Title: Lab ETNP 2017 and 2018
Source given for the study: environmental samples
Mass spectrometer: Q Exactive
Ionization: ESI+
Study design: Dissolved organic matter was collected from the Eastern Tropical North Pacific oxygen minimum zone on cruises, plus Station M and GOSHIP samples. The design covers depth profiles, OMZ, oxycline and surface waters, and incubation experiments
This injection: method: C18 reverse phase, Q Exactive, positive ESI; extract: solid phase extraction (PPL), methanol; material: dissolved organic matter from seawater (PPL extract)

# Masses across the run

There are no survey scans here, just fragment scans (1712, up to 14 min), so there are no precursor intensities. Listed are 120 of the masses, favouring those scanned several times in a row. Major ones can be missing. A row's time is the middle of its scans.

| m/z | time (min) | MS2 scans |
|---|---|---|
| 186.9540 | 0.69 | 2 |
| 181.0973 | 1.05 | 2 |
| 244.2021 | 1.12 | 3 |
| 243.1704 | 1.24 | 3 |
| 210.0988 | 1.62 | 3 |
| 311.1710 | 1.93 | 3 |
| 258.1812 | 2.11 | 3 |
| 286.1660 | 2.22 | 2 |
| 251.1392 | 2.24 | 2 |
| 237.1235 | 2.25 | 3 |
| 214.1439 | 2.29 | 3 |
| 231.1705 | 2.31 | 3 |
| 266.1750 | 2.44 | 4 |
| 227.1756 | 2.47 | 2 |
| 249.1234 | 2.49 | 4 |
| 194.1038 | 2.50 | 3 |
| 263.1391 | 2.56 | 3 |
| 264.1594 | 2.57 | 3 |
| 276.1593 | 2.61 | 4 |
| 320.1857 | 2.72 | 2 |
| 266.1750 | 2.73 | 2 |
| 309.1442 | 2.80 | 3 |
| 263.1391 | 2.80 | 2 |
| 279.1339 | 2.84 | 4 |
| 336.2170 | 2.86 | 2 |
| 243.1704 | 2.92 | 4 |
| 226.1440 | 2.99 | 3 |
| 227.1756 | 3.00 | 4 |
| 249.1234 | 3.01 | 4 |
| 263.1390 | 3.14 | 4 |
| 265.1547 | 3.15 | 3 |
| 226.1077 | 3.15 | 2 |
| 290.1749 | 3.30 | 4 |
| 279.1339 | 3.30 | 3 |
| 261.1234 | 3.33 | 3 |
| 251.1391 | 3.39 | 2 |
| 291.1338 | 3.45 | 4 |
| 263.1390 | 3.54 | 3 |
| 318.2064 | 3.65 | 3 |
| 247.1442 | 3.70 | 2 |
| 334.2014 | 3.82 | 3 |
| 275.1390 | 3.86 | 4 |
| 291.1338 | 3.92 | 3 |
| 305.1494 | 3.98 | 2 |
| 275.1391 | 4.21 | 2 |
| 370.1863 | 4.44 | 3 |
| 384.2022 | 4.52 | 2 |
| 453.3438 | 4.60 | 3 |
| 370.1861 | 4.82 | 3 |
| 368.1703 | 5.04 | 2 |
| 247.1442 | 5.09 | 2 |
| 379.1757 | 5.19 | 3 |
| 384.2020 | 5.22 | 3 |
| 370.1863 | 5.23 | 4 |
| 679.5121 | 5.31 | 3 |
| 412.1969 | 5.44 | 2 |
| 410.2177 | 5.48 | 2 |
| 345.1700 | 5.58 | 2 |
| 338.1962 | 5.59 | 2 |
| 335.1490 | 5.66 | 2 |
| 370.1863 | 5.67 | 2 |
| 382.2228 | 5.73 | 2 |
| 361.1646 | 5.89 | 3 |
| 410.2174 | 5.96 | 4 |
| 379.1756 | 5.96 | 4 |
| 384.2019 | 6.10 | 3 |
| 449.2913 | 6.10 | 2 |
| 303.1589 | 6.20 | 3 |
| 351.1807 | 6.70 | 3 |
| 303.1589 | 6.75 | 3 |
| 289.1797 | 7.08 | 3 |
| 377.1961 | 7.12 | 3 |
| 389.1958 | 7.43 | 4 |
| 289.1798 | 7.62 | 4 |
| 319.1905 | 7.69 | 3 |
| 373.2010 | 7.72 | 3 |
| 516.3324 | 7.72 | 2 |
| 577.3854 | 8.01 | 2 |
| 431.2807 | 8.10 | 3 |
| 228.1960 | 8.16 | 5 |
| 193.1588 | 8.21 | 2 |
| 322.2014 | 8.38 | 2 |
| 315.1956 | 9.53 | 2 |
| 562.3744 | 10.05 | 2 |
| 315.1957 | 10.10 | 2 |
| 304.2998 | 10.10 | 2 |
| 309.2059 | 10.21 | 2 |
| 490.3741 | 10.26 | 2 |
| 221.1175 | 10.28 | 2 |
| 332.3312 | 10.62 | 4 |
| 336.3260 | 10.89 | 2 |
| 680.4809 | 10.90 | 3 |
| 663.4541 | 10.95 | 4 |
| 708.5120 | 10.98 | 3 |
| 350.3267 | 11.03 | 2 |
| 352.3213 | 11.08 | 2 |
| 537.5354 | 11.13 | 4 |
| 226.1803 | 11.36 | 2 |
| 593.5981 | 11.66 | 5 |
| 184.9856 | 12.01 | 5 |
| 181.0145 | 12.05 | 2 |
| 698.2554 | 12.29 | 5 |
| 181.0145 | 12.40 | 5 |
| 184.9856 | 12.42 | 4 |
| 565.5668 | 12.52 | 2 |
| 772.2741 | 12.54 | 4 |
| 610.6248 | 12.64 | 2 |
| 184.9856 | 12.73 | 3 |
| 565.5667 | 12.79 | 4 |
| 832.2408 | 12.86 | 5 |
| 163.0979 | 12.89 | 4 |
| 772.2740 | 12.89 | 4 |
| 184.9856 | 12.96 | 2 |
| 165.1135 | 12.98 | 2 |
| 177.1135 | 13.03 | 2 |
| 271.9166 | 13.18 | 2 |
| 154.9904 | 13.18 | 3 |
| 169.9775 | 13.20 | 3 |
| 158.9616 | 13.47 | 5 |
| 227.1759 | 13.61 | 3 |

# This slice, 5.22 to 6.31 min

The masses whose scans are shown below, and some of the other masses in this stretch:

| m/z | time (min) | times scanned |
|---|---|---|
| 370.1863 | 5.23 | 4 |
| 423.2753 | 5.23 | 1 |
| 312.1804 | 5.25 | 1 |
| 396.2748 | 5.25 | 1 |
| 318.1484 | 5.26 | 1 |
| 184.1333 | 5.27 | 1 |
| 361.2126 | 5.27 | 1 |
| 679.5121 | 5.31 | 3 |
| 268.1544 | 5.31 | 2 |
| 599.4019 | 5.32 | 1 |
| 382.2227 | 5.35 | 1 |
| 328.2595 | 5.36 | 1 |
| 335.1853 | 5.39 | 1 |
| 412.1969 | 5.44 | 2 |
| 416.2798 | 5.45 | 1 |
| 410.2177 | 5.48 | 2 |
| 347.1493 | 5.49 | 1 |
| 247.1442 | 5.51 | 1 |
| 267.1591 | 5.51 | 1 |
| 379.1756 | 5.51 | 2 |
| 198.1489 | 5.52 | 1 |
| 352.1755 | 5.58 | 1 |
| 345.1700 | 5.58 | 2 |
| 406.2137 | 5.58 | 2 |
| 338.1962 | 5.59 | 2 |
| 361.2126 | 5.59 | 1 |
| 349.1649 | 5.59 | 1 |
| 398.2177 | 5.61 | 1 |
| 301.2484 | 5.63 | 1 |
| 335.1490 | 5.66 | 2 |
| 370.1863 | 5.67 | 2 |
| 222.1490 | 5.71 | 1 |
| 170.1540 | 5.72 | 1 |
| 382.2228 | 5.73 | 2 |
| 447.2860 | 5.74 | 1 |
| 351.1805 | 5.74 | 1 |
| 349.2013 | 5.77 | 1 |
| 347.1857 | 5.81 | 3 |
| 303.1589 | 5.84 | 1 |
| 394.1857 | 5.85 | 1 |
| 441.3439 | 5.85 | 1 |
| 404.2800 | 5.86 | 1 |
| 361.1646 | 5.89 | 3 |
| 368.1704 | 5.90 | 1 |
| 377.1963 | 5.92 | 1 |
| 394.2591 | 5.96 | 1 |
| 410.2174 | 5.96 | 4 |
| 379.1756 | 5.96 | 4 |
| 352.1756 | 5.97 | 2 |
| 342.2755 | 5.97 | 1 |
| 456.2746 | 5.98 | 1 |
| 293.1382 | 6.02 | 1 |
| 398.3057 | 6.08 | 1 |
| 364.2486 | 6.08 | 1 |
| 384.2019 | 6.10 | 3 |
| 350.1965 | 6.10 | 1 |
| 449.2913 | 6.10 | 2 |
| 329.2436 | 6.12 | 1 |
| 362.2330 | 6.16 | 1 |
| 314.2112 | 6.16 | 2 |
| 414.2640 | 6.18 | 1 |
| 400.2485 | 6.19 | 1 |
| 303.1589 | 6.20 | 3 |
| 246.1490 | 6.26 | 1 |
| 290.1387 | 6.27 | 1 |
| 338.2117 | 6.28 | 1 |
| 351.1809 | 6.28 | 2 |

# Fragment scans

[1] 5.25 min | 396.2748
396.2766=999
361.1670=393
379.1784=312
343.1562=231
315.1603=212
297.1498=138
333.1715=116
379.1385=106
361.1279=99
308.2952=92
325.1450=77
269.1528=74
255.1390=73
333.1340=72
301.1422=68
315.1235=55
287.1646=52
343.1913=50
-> Unassigned.

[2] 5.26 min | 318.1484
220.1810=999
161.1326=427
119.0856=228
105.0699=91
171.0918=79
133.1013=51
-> Candidate ion formulas, none certain: C13H24N3O4S+ 0.69. If right, neutral C13H23N3O4S, [M+H]+. Assuming C13H24N3O4S+: assigned product ions: 220.1810 C13H22N3+, 171.0918 C11H11N2+, 161.1326 C12H17+, 133.1013 C10H13+, 119.0856 C9H11+, 105.0699 C8H9+.

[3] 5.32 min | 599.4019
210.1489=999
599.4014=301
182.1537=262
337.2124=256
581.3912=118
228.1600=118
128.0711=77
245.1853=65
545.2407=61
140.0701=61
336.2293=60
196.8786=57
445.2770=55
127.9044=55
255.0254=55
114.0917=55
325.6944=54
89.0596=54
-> Tentatively O=C(O)CCCCCNC(=O)CCCCCNC(=O)CCCCCNC(=O)CCCCCNC(=O)CCCCC(=O)O or a related isomer (C30H54N4O8, [M+H]+). Class: Fatty Acyls.
Peak formulas, by exact mass: 599.4014: C30H55N4O8+ precursor | 581.3912: C30H53N4O7+ loss of H2O | 337.2124: C18H29N2O4+ | 255.0254: C9H7N2O7+ | 245.1853: C12H25N2O3+ | 228.1600: C12H22NO3+ | 210.1489: C12H20NO2+ | 182.1537: C11H20NO+ | 140.0701: C7H10NO2+ | 128.0711: C6H10NO2+ | 114.0917: C6H12NO+
Ranked candidates for C30H54N4O8 [M+H]+: O=C(O)CCCCCNC(=O)CCCCCNC(=O)CCCCCNC(=O)CCCCCNC(=O)CCCCC(=O)O, p=0.12 | other, p=0.88

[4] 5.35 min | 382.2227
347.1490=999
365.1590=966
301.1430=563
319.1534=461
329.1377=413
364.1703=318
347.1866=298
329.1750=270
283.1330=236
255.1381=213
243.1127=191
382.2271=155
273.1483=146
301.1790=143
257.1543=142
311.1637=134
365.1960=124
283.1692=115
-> Likely formula C20H28O6 ([M+NH4]+, ion C20H32NO6+).

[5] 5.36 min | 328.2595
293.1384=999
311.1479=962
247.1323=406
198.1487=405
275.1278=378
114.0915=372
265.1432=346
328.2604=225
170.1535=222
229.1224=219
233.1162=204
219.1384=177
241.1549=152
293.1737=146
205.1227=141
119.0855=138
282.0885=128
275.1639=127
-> The ion is C17H34N3O3+. A better scan would help confirm this. Much of the strong signal is not assigned to this ion.

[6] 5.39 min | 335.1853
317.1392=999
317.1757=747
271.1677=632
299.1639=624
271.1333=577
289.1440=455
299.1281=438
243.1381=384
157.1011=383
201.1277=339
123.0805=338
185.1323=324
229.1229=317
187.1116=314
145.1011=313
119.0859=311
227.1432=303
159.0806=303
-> Losses from the precursor: H2O to 317.1757, 2 H2O to 299.1639, C2H6O to 289.1440. Small ions: 157.1011 C12H13+, 145.1011 C11H13+, 123.0805 C8H11O+, 119.0859 C9H11+.

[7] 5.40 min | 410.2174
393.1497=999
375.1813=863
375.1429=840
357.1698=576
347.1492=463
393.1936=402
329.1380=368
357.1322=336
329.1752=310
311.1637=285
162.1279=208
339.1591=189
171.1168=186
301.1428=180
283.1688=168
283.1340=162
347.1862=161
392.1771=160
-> The ion is C21H32NO7+.
Peak formulas, by exact mass: 375.1813: C21H27O6+ loss of H2O + NH3 | 357.1698: C21H25O5+ loss of 2 H2O + NH3 | 347.1862: C20H27O5+ loss of CH5NO2 | 347.1492: C19H23O6+ | 339.1591: C21H23O4+ | 329.1752: C20H25O4+ | 329.1380: C19H21O5+ | 311.1637: C20H23O3+ | 301.1428: C18H21O4+ | 283.1688: C19H23O2+ | 283.1340: C18H19O3+ | 171.1168: C13H15+ | 162.1279: C11H16N+

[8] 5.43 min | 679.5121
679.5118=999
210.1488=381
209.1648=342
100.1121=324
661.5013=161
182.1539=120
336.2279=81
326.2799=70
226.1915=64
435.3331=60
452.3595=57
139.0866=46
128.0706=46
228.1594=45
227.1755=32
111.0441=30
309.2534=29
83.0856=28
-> Tentatively O=C1CCCCC(=O)NCCCCCCNC(=O)CCCCC(=O)NCCCCCCNC(=O)CCCCC(=O)NCCCCCCN1 or a related isomer (C36H66N6O6, [M+H]+). Class: Lactams.
Peak formulas, by exact mass: 679.5118: C36H67N6O6+ precursor | 661.5013: C36H65N6O5+ loss of H2O | 452.3595: C24H46N5O3+ | 435.3331: C24H43N4O3+ | 336.2279: C18H30N3O3+ | 326.2799: C18H36N3O2+ | 309.2534: C18H33N2O2+ | 228.1594: C12H22NO3+ | 227.1755: C12H23N2O2+ | 226.1915: C12H24N3O+ | 210.1488: C12H20NO2+ | 209.1648: C12H21N2O+ | 182.1539: C11H20NO+ | 139.0866: C7H11N2O+ | 128.0706: C6H10NO2+ | 111.0441: C6H7O2+ | 100.1121: C6H14N+ | 83.0856: C6H11+
Ranked candidates for C36H66N6O6 [M+H]+: O=C1CCCCC(=O)NCCCCCCNC(=O)CCCCC(=O)NCCCCCCNC(=O)CCCCC(=O)NCCCCCCN1, p=0.35 | other, p=0.65

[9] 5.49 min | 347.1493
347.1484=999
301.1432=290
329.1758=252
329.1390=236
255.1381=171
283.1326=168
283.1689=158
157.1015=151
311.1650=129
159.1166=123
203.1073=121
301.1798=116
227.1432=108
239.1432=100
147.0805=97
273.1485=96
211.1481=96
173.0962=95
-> Likely formula C19H22O6 ([M+H]+, ion C19H23O6+).
Peak formulas, by exact mass: 347.1484: C19H23O6+ precursor | 329.1390: C19H21O5+ loss of H2O | 301.1432: C18H21O4+ loss of CH2O2 | 283.1326: C18H19O3+ loss of CH2O2 + H2O | 273.1485: C17H21O3+ loss of C2H2O3 | 255.1381: C17H19O2+ loss of C2H4O4 | 239.1432: C17H19O+ | 227.1432: C16H19O+ | 211.1481: C16H19+ | 203.1073: C13H15O2+ | 173.0962: C12H13O+ | 159.1166: C12H15+ | 157.1015: C12H13+ | 147.0805: C10H11O+
Ranked candidates for C19H22O6 [M+H]+: Gibberellic acid, C=C1CC23CC1(O)CCC2C12C=CC(O)C(C)(C(=O)O1)C2C3C(=O)O, p=0.08 | Ponalactone A, CC(C)C1OC(=O)C=C2C1=CC1OC(=O)C3(C)C(O)C4OC4C2(C)C13, p=0.06 | other, p=0.86

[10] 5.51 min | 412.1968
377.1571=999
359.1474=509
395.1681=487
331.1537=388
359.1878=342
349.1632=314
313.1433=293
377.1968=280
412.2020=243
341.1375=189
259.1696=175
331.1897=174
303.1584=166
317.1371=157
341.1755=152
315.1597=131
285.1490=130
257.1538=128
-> Likely formula C20H26O8 ([M+NH4]+, ion C20H30NO8+).

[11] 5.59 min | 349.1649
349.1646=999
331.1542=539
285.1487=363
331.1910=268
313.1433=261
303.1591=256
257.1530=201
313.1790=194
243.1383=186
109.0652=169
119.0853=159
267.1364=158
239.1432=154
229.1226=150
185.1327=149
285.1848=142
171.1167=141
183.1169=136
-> Likely formula C19H24O6 ([M+H]+, ion C19H25O6+).
Peak formulas, by exact mass: 349.1646: C19H25O6+ precursor | 331.1542: C19H23O5+ loss of H2O | 313.1433: C19H21O4+ loss of 2 H2O | 303.1591: C18H23O4+ loss of CH2O2 | 285.1487: C18H21O3+ loss of CH2O2 + H2O | 257.1530: C17H21O2+ loss of C2H4O4 | 243.1383: C16H19O2+ | 239.1432: C17H19O+ | 229.1226: C15H17O2+ | 185.1327: C14H17+ | 183.1169: C14H15+ | 171.1167: C13H15+ | 119.0853: C9H11+ | 109.0652: C7H9O+

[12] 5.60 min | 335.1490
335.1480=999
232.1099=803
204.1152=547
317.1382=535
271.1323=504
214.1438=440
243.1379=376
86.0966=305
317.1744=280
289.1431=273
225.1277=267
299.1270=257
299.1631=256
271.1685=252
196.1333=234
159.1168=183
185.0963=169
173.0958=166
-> Losses from the precursor: H2O to 317.1382, 2 H2O to 299.1270, CH2O2 to 289.1431, CH2O2 + H2O to 271.1323. Small ions: 159.1168 C12H15+, 86.0966 C5H12N+. Commonly read as 86.0966 (leucine or isoleucine immonium), though other structures fit.

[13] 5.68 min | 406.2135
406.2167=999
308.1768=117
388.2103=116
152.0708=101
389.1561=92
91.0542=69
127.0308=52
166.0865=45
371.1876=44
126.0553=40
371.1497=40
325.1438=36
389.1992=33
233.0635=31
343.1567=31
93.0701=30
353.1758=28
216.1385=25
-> Likely formula C23H32ClNO3 ([M+H]+, ion C23H33ClNO3+). A better scan would help confirm this.
Peak formulas, by exact mass: 406.2167: C23H33ClNO3+ precursor | 353.1758: C19H28ClNO3+• | 325.1438: C17H24ClNO3+• | 308.1768: C18H27ClNO+ loss of C5H6O2 | 216.1385: C14H18NO+ | 166.0865: C9H12NO2+ | 152.0708: C8H10NO2+ | 127.0308: C7H8Cl+ | 126.0553: C6H8NO2+ | 93.0701: C7H9+ | 91.0542: C7H7+
Ranked candidates for C23H32ClNO3 [M+H]+: halichlorine, CC1C=CC(O)C=C(Cl)CCOC(=O)C2=CCC3CCCC4(CCCC14)N3C2, p=0.17 | other, p=0.83

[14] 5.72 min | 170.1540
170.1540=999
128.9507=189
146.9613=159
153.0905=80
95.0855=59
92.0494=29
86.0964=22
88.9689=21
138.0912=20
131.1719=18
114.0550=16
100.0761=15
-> Ion formula probably C10H20NO+. May be an in-source fragment.

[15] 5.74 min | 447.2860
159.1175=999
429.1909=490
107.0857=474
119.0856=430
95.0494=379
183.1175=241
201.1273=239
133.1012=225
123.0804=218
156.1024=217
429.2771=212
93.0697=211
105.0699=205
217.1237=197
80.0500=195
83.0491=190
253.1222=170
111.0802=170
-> Small ions: 156.1024 C8H14NO2+, 133.1012 C10H13+, 123.0804 C8H11O+, 119.0856 C9H11+, 111.0802 C7H11O+, 107.0857 C8H11+, 105.0699 C8H9+, 95.0494 C6H7O+, 93.0697 C7H9+, 83.0491 C5H7O+, 80.0500 C5H6N+.

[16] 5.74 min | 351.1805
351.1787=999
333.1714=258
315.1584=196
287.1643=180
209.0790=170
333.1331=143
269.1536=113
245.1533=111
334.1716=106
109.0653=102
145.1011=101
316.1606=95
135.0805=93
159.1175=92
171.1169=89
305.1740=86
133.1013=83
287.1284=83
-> Likely formula C19H26O6 ([M+H]+, ion C19H27O6+).
Peak formulas, by exact mass: 351.1787: C19H27O6+ precursor | 315.1584: C19H23O4+ loss of 2 H2O | 305.1740: C18H25O4+ loss of CH2O2 | 287.1643: C18H23O3+ loss of CH2O2 + H2O | 287.1284: C17H19O4+ | 269.1536: C18H21O2+ | 245.1533: C16H21O2+ | 171.1169: C13H15+ | 159.1175: C12H15+ | 145.1011: C11H13+ | 135.0805: C9H11O+ | 133.1013: C10H13+ | 109.0653: C7H9O+

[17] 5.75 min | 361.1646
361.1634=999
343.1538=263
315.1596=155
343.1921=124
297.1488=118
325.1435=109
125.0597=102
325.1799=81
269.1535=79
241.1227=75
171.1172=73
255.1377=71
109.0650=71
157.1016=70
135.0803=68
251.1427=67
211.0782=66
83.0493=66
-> Likely formula C20H24O6 ([M+H]+, ion C20H25O6+).
Peak formulas, by exact mass: 361.1634: C20H25O6+ precursor | 343.1538: C20H23O5+ loss of H2O | 325.1435: C20H21O4+ loss of 2 H2O | 315.1596: C19H23O4+ loss of CH2O2 | 297.1488: C19H21O3+ loss of CH2O2 + H2O | 269.1535: C18H21O2+ loss of C2H4O4 | 255.1377: C17H19O2+ | 251.1427: C18H19O+ | 241.1227: C16H17O2+ | 171.1172: C13H15+ | 157.1016: C12H13+ | 135.0803: C9H11O+ | 125.0597: C7H9O2+ | 109.0650: C7H9O+ | 83.0493: C5H7O+

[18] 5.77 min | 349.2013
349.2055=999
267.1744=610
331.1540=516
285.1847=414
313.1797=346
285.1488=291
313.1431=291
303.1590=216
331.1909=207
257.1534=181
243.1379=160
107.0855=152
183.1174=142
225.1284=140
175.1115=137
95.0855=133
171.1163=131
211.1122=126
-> Losses from the precursor: H2O to 331.1909, 2 H2O to 313.1797, C2H6O to 303.1590, CH2O2 + H2O to 285.1847. Small ions: 171.1163 C13H15+, 107.0855 C8H11+, 95.0855 C7H11+.

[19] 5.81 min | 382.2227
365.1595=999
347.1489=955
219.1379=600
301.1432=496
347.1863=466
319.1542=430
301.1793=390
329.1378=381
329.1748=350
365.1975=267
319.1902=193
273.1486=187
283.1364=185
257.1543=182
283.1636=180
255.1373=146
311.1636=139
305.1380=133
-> Likely formula C20H28O6 ([M+NH4]+, ion C20H32NO6+).
Peak formulas, by exact mass: 347.1863: C20H27O5+ loss of H2O + NH3 | 329.1748: C20H25O4+ loss of 2 H2O + NH3 | 319.1902: C19H27O4+ loss of CH5NO2 | 319.1542: C18H23O5+ | 311.1636: C20H23O3+ | 305.1380: C17H21O5+ | 301.1793: C19H25O3+ | 301.1432: C18H21O4+ | 273.1486: C17H21O3+ | 257.1543: C17H21O2+ | 255.1373: C17H19O2+ | 219.1379: C14H19O2+

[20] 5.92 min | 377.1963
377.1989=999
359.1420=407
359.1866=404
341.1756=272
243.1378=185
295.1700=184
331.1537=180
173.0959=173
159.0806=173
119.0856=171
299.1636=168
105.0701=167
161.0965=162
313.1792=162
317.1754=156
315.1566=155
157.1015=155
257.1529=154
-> Losses from the precursor: H2O to 359.1866, 2 H2O to 341.1756, C2H6O to 331.1537, CH2O2 + H2O to 313.1792. Small ions: 157.1015 C12H13+, 119.0856 C9H11+, 105.0701 C8H9+.

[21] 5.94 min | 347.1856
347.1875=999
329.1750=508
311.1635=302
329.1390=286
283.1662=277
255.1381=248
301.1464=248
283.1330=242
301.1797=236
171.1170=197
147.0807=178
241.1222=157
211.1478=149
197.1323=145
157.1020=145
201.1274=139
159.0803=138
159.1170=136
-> Losses from the precursor: H2O to 329.1750, 2 H2O to 311.1635, CH2O2 to 301.1797, C6H10O4 to 201.1274. Small ions: 171.1170 C13H15+, 159.1170 C12H15+.

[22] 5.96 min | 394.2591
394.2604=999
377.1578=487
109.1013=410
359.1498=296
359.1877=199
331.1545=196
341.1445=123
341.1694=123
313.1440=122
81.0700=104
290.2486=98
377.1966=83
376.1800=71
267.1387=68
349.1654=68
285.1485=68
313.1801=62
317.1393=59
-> Ion formula probably C22H36NO5+.

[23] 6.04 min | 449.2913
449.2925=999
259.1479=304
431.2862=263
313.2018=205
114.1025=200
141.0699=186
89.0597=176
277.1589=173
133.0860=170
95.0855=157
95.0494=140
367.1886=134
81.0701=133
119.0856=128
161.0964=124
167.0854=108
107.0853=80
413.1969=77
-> Small ions: 141.0699 C11H9+, 133.0860 C6H13O3+, 119.0856 C9H11+, 114.1025 C5H12N3+, 107.0853 C8H11+, 95.0855 C7H11+, 95.0494 C6H7O+, 89.0597 C4H9O2+, 81.0701 C6H9+. Commonly read as 133.0860 (polyethylene glycol unit), 89.0597 (polyethylene glycol unit), though other structures fit.

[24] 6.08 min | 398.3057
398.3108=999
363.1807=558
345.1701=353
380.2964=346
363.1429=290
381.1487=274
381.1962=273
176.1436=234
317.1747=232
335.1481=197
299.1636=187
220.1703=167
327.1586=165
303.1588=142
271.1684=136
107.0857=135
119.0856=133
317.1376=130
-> Small ions: 119.0856 C9H11+, 107.0857 C8H11+.

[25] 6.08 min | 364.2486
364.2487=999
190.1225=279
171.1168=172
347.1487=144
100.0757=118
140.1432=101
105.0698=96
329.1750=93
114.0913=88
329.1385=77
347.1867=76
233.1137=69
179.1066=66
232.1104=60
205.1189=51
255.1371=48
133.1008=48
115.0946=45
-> Ion formula probably C21H34NO4+.
Peak formulas, by exact mass: 364.2487: C21H34NO4+ precursor | 232.1104: C14H16O3+• | 190.1225: C12H16NO+ | 179.1066: C11H15O2+ | 171.1168: C13H15+ | 140.1432: C9H18N+ | 133.1008: C10H13+ | 114.0913: C6H12NO+ | 105.0698: C8H9+ | 100.0757: C5H10NO+

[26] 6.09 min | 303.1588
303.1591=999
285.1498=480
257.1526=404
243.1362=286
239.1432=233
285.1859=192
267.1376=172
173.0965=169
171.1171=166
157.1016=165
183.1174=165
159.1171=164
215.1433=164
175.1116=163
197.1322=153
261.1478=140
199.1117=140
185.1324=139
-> The ion is C18H23O4+.
Peak formulas, by exact mass: 303.1591: C18H23O4+ precursor | 267.1376: C18H19O2+ loss of 2 H2O | 261.1478: C16H21O3+ loss of C2H2O | 239.1432: C17H19O+ loss of CH2O2 + H2O | 215.1433: C15H19O+ loss of C3H4O3 | 199.1117: C14H15O+ | 197.1322: C15H17+ | 185.1324: C14H17+ | 183.1174: C14H15+ | 175.1116: C12H15O+ | 173.0965: C12H13O+ | 171.1171: C13H15+ | 159.1171: C12H15+ | 157.1016: C12H13+

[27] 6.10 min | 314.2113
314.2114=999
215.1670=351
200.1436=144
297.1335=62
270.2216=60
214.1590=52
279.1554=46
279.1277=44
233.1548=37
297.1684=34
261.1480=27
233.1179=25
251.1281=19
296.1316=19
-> Likely formula C20H27NO2 ([M+H]+, ion C20H28NO2+).
Peak formulas, by exact mass: 314.2114: C20H28NO2+ precursor | 270.2216: C19H28N+ loss of CO2 | 215.1670: C15H21N+• | 214.1590: C15H20N+ | 200.1436: C14H18N+

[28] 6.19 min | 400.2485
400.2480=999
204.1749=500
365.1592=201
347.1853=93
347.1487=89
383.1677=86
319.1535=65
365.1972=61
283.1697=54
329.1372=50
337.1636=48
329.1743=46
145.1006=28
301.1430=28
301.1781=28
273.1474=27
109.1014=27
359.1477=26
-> Ion formula probably C24H34NO4+.

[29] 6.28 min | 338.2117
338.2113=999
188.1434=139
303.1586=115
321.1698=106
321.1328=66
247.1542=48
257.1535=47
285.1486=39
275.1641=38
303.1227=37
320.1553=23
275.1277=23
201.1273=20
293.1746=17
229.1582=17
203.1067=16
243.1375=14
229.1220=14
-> Unassigned.

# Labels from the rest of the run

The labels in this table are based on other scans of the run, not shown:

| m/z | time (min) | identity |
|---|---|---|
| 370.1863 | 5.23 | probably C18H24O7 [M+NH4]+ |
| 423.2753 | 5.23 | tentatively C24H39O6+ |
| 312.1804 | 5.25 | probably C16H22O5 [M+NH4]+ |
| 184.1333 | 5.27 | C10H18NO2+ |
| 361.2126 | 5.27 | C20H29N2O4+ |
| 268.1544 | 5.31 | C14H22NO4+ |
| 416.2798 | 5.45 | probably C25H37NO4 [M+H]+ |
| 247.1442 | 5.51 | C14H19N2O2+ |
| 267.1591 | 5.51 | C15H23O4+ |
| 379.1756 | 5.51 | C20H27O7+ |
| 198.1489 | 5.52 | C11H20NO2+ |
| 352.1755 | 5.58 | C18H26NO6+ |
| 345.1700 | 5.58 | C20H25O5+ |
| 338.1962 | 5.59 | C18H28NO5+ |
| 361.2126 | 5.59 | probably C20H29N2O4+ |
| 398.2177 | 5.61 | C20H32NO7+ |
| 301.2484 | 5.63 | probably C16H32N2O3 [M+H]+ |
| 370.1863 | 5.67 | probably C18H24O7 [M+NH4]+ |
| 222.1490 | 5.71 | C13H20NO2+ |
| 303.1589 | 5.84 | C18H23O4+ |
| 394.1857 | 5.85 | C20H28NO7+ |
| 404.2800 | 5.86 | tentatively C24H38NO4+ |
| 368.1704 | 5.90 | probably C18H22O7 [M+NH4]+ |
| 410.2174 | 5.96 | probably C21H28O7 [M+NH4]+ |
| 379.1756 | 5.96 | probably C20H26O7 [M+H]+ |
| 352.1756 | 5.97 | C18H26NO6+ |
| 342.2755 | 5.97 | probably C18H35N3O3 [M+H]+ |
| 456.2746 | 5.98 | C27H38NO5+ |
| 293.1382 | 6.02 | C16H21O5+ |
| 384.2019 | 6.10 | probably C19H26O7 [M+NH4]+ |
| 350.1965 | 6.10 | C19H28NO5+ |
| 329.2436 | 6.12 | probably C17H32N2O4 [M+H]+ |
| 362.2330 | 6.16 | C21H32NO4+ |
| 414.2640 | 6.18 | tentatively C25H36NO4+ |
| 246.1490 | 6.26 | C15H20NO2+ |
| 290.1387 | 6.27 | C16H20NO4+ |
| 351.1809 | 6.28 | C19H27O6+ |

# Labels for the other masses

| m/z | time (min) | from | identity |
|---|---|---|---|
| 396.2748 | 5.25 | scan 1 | unknown |
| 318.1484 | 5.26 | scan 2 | unknown |
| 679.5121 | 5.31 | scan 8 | tentatively O=C1CCCCC(=O)NCCCCCCNC(=O)CCCCC(=O)NCCCCCCNC(=O)CCCCC(=O)NCCCCCCN1 or an isomer, C36H66N6O6 [M+H]+, usually a lab contaminant |
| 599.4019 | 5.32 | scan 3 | tentatively O=C(O)CCCCCNC(=O)CCCCCNC(=O)CCCCCNC(=O)CCCCCNC(=O)CCCCC(=O)O or an isomer, C30H54N4O8 [M+H]+, usually a lab contaminant |
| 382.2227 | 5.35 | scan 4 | probably C20H28O6 [M+NH4]+ |
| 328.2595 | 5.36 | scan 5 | probably C17H34N3O3+ (the spectrum may be mixed) |
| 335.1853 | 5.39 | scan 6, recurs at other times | unknown (perhaps background, or a peak's tail) |
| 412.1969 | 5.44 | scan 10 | probably C20H26O8 [M+NH4]+ |
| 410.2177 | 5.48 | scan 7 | C21H32NO7+ |
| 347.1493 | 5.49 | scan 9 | probably C19H22O6 [M+H]+ |
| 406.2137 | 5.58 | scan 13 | probably C23H32ClNO3 [M+H]+ |
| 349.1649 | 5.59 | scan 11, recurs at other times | probably C19H24O6 [M+H]+ (perhaps background, or a peak's tail) |
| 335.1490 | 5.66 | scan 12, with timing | probably [M+H-H2O]+ of the molecule that gives 370.1863 (C18H24O7) |
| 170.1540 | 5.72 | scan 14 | tentatively C10H20NO+ |
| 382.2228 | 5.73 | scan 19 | probably C20H28O6 [M+NH4]+ |
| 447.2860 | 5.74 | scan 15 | unknown |
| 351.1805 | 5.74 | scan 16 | probably C19H26O6 [M+H]+ |
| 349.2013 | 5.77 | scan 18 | unknown |
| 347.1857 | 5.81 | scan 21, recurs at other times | unknown (perhaps background, or a peak's tail) |
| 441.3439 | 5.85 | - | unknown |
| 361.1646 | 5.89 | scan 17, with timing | probably [M+H-H2O]+ of the molecule that gives 379.1756 (C20H26O7) |
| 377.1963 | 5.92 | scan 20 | unknown |
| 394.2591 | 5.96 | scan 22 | tentatively C22H36NO5+ |
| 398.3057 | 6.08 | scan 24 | unknown |
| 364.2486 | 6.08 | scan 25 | tentatively C21H34NO4+ |
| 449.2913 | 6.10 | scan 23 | unknown |
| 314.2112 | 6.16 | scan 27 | probably C20H27NO2 [M+H]+ |
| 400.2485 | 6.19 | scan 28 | tentatively C24H34NO4+ |
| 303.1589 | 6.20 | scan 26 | C18H23O4+ |
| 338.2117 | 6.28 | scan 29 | unknown |

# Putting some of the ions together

- At 5.67 min, 2 masses probably come from one molecule, C18H24O7: 370.1863 [M+NH4]+ and 335.1490 [M+H-H2O]+.
- At 5.96 min, 2 masses probably come from one molecule, C20H26O7: 379.1756 [M+H]+ and 361.1646 [M+H-H2O]+.